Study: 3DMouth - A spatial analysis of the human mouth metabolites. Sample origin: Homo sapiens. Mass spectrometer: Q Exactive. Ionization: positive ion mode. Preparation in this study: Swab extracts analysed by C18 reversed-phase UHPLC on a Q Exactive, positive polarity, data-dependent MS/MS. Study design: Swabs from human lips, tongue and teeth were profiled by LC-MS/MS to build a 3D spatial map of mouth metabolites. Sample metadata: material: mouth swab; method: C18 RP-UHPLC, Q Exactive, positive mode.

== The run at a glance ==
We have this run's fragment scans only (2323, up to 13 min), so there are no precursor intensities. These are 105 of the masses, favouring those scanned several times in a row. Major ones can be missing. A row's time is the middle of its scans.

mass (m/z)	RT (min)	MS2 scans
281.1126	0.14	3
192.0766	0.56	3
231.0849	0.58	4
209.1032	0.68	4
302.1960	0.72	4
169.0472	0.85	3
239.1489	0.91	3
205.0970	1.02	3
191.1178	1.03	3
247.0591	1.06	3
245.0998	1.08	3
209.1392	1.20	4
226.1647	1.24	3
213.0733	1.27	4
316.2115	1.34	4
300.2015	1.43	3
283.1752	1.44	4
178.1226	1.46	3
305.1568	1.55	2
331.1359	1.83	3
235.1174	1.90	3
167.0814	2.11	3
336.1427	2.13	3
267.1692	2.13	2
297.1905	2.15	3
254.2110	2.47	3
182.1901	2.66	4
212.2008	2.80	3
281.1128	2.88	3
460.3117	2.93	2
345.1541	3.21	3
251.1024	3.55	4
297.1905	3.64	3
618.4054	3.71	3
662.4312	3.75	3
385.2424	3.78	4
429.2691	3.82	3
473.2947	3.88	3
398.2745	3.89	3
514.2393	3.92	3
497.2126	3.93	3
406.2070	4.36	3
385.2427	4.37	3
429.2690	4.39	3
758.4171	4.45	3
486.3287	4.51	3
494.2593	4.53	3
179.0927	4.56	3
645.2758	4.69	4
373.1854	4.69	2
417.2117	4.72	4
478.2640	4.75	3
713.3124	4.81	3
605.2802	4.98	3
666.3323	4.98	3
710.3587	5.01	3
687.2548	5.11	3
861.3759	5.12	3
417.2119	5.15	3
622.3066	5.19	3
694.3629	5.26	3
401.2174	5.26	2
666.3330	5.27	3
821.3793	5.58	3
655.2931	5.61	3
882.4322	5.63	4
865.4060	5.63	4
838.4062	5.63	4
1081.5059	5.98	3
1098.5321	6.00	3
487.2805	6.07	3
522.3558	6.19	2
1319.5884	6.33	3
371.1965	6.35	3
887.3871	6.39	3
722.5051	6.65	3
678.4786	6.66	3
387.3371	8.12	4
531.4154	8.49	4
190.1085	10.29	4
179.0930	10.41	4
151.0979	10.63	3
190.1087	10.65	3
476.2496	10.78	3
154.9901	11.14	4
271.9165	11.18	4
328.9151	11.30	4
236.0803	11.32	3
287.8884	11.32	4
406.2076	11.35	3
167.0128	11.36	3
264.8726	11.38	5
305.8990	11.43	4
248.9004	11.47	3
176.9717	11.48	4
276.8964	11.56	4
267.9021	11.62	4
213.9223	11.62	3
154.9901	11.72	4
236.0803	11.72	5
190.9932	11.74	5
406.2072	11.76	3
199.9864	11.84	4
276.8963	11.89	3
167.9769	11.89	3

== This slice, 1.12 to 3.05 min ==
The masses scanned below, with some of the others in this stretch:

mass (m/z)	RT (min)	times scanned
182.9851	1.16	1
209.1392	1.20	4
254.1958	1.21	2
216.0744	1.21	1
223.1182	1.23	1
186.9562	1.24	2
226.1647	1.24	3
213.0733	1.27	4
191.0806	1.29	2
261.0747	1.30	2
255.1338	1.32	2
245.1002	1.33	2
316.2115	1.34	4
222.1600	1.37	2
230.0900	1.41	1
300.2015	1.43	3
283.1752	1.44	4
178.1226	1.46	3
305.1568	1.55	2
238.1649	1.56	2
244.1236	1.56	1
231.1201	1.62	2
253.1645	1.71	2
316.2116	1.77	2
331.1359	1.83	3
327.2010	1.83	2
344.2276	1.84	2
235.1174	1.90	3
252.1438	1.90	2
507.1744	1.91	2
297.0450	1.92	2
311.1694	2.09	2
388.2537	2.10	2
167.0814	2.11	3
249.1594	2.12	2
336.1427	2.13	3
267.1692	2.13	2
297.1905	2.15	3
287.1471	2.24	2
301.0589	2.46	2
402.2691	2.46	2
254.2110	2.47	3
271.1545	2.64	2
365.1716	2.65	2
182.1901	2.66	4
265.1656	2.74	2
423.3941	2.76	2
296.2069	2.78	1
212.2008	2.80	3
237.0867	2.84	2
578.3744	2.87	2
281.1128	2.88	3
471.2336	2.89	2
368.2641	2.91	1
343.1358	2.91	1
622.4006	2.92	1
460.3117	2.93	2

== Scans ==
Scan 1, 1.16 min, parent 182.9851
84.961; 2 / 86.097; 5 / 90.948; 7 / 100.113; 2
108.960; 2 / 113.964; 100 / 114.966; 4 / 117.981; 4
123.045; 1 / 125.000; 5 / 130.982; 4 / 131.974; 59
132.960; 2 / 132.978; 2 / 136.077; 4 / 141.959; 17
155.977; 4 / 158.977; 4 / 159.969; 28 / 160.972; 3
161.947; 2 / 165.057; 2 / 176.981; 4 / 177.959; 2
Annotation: Reads as inorganic or metal-containing ion. (p = 0.80)

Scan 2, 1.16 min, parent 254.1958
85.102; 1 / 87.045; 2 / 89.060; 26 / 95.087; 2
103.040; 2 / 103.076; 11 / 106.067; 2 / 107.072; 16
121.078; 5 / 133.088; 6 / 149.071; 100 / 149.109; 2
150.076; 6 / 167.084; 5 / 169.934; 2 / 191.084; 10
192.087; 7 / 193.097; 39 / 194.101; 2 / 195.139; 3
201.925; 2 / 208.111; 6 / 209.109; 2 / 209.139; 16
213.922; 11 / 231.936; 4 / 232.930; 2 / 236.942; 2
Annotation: Ion formula probably C11H28NO5+. This scan alone may not settle the call. Much of the strong signal is not assigned to this ion.

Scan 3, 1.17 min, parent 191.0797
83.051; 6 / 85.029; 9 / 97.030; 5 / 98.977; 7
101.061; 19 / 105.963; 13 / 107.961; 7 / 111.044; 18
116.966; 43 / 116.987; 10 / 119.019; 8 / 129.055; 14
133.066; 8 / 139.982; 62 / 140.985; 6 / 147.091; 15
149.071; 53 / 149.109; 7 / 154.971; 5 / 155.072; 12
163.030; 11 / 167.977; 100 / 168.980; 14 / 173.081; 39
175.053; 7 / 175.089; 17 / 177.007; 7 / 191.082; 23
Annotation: Fragments with one fitting formula: 147.091 C9H11N2+, 111.044 C6H7O2+, 85.029 C4H5O2+. No formula scored well. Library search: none.

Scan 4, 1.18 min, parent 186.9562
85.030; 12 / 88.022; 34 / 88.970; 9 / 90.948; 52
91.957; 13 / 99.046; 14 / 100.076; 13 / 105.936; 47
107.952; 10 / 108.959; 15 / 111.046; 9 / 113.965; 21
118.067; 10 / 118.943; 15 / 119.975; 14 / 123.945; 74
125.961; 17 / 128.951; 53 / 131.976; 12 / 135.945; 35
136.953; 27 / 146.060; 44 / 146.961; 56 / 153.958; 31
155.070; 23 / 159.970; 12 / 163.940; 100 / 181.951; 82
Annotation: Reads as inorganic or metal-containing ion. (p = 0.80)

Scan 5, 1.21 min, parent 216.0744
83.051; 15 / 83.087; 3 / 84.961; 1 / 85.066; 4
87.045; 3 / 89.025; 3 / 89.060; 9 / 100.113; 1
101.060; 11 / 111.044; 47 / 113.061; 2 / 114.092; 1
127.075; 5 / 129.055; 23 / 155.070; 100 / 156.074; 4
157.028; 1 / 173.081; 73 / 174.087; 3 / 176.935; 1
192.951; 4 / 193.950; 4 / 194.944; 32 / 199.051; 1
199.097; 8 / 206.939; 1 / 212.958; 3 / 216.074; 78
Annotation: The ion is C9H11N3NaO2+. This ion alone may not settle the call.

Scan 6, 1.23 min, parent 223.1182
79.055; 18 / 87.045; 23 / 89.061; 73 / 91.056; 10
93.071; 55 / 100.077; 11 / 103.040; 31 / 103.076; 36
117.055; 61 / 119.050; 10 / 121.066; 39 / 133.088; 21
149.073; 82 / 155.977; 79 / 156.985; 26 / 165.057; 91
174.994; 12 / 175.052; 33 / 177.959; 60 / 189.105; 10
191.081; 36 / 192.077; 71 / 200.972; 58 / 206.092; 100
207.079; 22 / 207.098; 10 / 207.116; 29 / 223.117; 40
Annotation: Ion formula probably C9H19O6+. This scan alone may not settle the call. Much of the strong signal is not assigned to this ion.

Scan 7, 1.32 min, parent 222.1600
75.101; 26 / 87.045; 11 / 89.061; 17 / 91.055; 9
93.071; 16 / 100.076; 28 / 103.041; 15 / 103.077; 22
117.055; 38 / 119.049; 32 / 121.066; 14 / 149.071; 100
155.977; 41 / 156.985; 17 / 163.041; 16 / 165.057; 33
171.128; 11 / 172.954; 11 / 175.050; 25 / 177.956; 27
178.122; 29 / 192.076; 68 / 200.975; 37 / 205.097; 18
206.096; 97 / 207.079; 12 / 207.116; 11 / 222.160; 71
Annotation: Ion C12H20N3O+, likely [M+H]+ of C12H19N3O; structure open. Much of the strong signal is not assigned to this ion.

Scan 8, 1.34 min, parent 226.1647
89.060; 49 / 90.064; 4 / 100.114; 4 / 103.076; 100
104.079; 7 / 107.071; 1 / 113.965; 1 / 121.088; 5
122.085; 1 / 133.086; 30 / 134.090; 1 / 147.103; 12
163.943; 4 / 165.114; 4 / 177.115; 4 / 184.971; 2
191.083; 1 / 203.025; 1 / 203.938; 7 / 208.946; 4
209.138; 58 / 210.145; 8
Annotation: Likely COCCOCCOCCOCCO (C9H20O5, [M+NH4]+). (p = 0.81). Class: Organooxygen compounds.
Structure candidates for C9H20O5 [M+NH4]+, most likely first:
- 0.81 COCCOCCOCCOCCO
- 0.19 none of these
Peak formulas, by exact mass:
- 209.138 C9H21O5+ (loss of NH3)
- 103.076 C5H11O2+ (piece *CCOCCOC)
- 89.060 C4H9O2+

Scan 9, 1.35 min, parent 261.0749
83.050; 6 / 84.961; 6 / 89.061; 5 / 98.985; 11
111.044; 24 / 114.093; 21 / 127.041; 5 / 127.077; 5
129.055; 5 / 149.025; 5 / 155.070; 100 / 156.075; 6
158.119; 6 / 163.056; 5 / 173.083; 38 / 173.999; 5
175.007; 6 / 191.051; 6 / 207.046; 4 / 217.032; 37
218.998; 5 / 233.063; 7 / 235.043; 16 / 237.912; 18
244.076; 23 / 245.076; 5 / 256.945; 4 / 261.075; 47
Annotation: Fragments with one fitting formula: 111.044 C6H7O2+, 89.061 C4H9O2+. No formula scored well. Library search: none.

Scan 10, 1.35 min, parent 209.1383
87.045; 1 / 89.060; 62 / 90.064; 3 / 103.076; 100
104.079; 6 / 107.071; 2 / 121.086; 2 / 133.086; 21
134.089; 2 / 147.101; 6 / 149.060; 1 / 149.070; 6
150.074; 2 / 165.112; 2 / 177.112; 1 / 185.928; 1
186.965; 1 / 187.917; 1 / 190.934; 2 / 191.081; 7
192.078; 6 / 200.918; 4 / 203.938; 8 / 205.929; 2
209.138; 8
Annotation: Likely COCCOCCOCCOCCO (C9H20O5, [M+H]+). (p = 0.74). Class: Organooxygen compounds.
Structure candidates for C9H20O5 [M+H]+, most likely first:
- 0.74 COCCOCCOCCOCCO
- 0.26 none of these
Peak formulas, by exact mass:
- 209.138 C9H21O5+ precursor
- 147.101 C7H15O3+ (piece *CCOCCOCCOC)
- 103.076 C5H11O2+ (piece *CCOCCOC)
- 89.060 C4H9O2+ (loss of C5H12O3)

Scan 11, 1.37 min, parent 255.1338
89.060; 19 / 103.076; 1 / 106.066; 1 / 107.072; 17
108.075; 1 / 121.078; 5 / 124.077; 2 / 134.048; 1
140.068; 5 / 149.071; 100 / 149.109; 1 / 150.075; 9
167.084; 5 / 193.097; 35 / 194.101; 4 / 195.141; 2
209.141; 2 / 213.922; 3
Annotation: Tentatively Cc1ccc(NC(=O)OCCOCCO)cc1N or a related isomer (C12H18N2O4, [M+H]+). (p = 0.51). Class: Benzene and substituted derivatives.
Structure candidates for C12H18N2O4 [M+H]+, most likely first:
- 0.39 Cc1ccc(NC(=O)OCCOCCO)cc1N
- 0.21 Cc1ccc(N)cc1NC(=O)OCCOCCO
- 0.15 Cc1c(N)cccc1NC(=O)OCCOCCO
- 0.25 none of these
Peak formulas, by exact mass:
- 193.097 C10H13N2O2+ (loss of C2H6O2)
- 149.071 C8H9N2O+ (loss of C4H10O3)
- 89.060 C4H9O2+ (loss of C8H10N2O2)

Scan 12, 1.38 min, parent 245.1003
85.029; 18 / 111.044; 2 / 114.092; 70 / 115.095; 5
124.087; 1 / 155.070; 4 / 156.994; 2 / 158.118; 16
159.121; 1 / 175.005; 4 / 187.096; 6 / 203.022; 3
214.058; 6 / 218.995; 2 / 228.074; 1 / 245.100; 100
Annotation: Ion formula probably C10H14N4NaO2+. This scan alone may not settle the call. (p = 0.74).
Peak formulas, by exact mass:
- 245.100 C10H14N4NaO2+ precursor
- 214.058 C9H9N3NaO2+ (loss of CH5N)
- 187.096 C8H12N4Na+ (loss of C2H2O2)
- 114.092 C6H12NO+ (loss of C4H2N3NaO)
- 85.029 C4H5O2+ (loss of C6H9N4Na)

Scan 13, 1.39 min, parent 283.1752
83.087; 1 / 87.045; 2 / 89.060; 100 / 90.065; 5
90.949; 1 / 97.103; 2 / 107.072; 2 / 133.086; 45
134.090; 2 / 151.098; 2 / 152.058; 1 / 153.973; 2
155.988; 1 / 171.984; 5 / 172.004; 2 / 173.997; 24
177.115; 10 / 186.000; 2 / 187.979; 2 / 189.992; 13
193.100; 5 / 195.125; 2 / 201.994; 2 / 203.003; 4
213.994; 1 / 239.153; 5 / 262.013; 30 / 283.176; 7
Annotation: [M+H]+ of C12H26O7; best candidate, uncertain: Hexaethylene glycol, OCCOCCOCCOCCOCCOCCO. (p = 0.69). Class: Organooxygen compounds.
Structure candidates for C12H26O7 [M+H]+, most likely first:
- 0.69 Hexaethylene glycol, OCCOCCOCCOCCOCCOCCO
- 0.31 none of these
Peak formulas, by exact mass:
- 283.176 C12H27O7+ precursor
- 89.060 C4H9O2+ (loss of C8H18O5)

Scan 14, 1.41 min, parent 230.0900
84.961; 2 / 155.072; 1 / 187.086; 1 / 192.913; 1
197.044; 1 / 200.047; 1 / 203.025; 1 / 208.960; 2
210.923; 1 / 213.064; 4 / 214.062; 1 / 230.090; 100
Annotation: The ion is C10H13N3NaO2+. This ion alone may not settle the call.

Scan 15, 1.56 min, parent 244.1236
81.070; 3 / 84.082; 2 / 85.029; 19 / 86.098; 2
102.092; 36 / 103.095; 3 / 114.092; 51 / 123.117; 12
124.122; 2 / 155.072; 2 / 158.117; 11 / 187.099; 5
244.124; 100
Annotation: Fragments with one fitting formula: 81.070 C6H9+. No formula scored well. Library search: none.

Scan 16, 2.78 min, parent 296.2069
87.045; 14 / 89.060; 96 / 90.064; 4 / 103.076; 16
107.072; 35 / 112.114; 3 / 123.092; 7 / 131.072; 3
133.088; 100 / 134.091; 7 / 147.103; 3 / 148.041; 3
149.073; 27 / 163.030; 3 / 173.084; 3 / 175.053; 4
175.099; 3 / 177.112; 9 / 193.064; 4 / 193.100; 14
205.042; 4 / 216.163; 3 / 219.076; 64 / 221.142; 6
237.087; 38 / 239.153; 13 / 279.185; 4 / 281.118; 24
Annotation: Fragments with one fitting formula: 123.092 C7H11N2+, 103.076 C5H11O2+, 89.060 C4H9O2+, 87.045 C4H7O2+. Possible markers: 89.060 (polyethylene glycol unit). No formula scored well. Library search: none.

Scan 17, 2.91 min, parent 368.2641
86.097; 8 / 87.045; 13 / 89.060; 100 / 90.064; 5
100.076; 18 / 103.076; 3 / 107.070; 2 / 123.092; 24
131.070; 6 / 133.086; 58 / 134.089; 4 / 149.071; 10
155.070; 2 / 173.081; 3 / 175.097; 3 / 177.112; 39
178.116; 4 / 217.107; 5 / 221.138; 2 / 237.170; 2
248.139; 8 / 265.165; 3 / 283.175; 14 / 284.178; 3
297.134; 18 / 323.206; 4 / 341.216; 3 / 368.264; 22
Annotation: Ion formula probably C17H38NO7+. This ion alone may not settle the call. (p = 0.78).
Peak formulas, by exact mass:
- 368.264 C17H38NO7+ precursor
- 323.206 C15H31O7+ (loss of C2H7N)
- 283.175 C12H27O7+ (loss of C5H11N)
- 177.112 C8H17O4+ (loss of C9H21NO3)
- 131.070 C6H11O3+
- 100.076 C5H10NO+
- 89.060 C4H9O2+
- 87.045 C4H7O2+
- 86.097 C5H12N+

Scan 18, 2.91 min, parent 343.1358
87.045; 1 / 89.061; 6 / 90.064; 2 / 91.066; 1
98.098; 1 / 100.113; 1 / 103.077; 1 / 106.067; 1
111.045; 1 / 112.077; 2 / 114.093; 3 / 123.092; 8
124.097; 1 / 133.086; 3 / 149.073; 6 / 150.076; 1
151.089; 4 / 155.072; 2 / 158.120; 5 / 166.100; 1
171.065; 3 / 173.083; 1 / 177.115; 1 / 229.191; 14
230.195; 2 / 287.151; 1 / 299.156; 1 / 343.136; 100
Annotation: Fragments with one fitting formula: 123.092 C7H11N2+. No formula scored well. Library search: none.

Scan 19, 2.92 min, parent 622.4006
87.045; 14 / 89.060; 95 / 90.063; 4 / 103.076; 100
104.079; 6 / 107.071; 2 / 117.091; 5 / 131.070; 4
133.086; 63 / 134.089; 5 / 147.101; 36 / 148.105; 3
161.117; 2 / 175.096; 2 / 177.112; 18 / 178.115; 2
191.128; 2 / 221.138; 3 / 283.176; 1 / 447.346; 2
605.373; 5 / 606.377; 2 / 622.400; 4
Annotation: [M+NH4]+ of C27H56O14; best candidate, uncertain: COCCOCCOCCOCCOCCOCCOCCOCCOCCOCCOCCOCCOCCO. (p = 0.65). Class: Organooxygen compounds.
Structure candidates for C27H56O14 [M+NH4]+, most likely first:
- 0.65 COCCOCCOCCOCCOCCOCCOCCOCCOCCOCCOCCOCCOCCO
- 0.35 none of these
Peak formulas, by exact mass:
- 622.400 C27H60NO14+ precursor
- 605.373 C27H57O14+ (loss of NH3)
- 177.112 C8H17O4+
- 147.101 C7H15O3+
- 131.070 C6H11O3+
- 117.091 C6H13O2+
- 103.076 C5H11O2+
- 89.060 C4H9O2+
- 87.045 C4H7O2+

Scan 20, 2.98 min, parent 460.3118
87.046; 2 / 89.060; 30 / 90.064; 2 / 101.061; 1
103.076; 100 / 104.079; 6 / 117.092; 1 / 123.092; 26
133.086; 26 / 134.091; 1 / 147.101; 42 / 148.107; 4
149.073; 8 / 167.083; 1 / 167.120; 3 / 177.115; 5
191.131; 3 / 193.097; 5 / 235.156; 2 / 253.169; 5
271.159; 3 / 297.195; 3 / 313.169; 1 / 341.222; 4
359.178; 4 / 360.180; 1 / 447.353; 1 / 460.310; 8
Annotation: [M+NH4]+ of C20H42O10; best candidate, uncertain: COCCOCCOCCOCCOCCOCCOCCOCCOCCOC. (p = 0.66). Class: Organooxygen compounds.
Structure candidates for C20H42O10 [M+NH4]+, most likely first:
- 0.66 COCCOCCOCCOCCOCCOCCOCCOCCOCCOC
- 0.34 none of these
Peak formulas, by exact mass:
- 460.310 C20H46NO10+ precursor
- 147.101 C7H15O3+
- 103.076 C5H11O2+
- 89.060 C4H9O2+

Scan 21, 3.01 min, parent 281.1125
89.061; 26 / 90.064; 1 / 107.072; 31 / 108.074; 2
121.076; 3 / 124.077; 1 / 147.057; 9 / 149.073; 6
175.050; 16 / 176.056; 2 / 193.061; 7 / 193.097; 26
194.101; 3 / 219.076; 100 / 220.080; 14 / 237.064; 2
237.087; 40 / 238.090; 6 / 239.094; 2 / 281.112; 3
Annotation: Ion formula probably C13H17N2O5+. This scan alone may not settle the call. (p = 0.77).
Structure candidates, most likely first:
- 0.24 Cc1ccc(NC(=O)OCCO)cc1NC(=O)OCCO as [M+H-H2O]+
- 0.03 C=COC(=O)Nc1cc(NC(=O)OCCO)ccc1C as [M+H]+ (in silico)
- 0.73 none of these
Peak formulas, by exact mass:
- 281.112 C13H17N2O5+ precursor
- 237.087 C11H13N2O4+ (loss of C2H4O)
- 219.076 C11H11N2O3+ (loss of C2H6O2)
- 193.097 C10H13N2O2+ (loss of C3H4O3)
- 193.061 C9H9N2O3+ (loss of C4H8O2)
- 175.050 C9H7N2O2+ (loss of C4H10O3)

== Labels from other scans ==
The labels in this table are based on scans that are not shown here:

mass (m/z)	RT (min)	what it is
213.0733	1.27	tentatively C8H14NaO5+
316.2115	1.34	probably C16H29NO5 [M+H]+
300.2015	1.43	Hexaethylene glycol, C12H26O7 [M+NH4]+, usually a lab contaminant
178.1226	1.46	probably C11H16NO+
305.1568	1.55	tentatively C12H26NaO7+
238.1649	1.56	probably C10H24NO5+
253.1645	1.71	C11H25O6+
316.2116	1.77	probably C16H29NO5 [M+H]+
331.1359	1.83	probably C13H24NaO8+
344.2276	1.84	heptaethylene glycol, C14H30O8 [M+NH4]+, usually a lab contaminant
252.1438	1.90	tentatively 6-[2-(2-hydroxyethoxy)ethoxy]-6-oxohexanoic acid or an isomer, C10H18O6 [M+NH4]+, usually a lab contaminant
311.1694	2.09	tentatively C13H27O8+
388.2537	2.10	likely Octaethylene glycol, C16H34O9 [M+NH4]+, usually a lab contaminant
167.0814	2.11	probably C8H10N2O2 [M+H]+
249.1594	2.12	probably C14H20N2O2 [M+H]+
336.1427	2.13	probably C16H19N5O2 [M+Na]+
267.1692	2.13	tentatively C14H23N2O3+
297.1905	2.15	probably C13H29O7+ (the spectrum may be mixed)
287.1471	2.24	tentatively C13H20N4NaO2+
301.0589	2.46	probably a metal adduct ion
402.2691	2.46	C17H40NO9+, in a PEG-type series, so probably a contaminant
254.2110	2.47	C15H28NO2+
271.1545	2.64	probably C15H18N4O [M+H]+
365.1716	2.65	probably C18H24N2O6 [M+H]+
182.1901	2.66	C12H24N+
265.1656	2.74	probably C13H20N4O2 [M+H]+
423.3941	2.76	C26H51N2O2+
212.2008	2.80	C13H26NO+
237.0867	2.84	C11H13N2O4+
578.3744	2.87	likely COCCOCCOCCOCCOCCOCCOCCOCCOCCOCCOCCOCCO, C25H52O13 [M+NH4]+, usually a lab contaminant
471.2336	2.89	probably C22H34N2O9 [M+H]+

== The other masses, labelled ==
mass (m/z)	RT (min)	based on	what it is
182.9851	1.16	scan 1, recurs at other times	probably an inorganic or metal-containing ion (perhaps background, or a peak's tail)
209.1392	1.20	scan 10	likely COCCOCCOCCOCCO, C9H20O5 [M+H]+, usually a lab contaminant
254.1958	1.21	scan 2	tentatively C11H28NO5+ (the spectrum may be mixed)
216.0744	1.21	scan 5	probably C9H11N3NaO2+
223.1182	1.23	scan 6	tentatively C9H19O6+ (the spectrum may be mixed)
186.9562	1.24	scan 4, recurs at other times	probably an inorganic or metal-containing ion (perhaps background, or a peak's tail)
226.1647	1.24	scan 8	likely COCCOCCOCCOCCO, C9H20O5 [M+NH4]+, usually a lab contaminant
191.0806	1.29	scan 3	unassigned
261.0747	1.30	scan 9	unassigned
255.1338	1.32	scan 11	tentatively Cc1ccc(NC(=O)OCCOCCO)cc1N or an isomer, C12H18N2O4 [M+H]+
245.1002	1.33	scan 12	tentatively C10H14N4NaO2+
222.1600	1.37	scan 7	probably C12H19N3O [M+H]+ (the spectrum may be mixed)
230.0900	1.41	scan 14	probably C10H13N3NaO2+
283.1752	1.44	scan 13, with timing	probably [M+H]+ of the molecule that gives 300.2015 (Hexaethylene glycol), usually a lab contaminant
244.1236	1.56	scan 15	unassigned
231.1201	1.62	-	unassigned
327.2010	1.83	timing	probably [M+H]+ of the molecule that gives 344.2276 (heptaethylene glycol), usually a lab contaminant
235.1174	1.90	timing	probably [M+H]+ of the molecule that gives 252.1438 (C10H18O6), usually a lab contaminant
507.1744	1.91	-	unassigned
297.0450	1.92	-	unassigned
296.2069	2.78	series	likely an ethoxylated polymer, in a series with steps of C2H4O
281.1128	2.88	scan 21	tentatively C13H17N2O5+
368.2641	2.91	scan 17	tentatively C17H38NO7+
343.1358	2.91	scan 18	unassigned
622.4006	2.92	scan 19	tentatively COCCOCCOCCOCCOCCOCCOCCOCCOCCOCCOCCOCCOCCO, C27H56O14 [M+NH4]+, usually a lab contaminant
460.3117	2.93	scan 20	tentatively COCCOCCOCCOCCOCCOCCOCCOCCOCCOC, C20H42O10 [M+NH4]+, usually a lab contaminant

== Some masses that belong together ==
- At 1.43 min, 2 masses probably come from one molecule, Hexaethylene glycol (C12H26O7), usually a lab contaminant: 300.2015 [M+NH4]+ and 283.1752 [M+H]+.
- At 1.84 min, 2 masses probably come from one molecule, heptaethylene glycol (C14H30O8), usually a lab contaminant: 344.2276 [M+NH4]+ and 327.2010 [M+H]+.
- At 1.90 min, 2 masses probably come from one molecule, tentatively 6-[2-(2-hydroxyethoxy)ethoxy]-6-oxohexanoic acid or an isomer (C10H18O6), usually a lab contaminant: 252.1438 [M+NH4]+ and 235.1174 [M+H]+.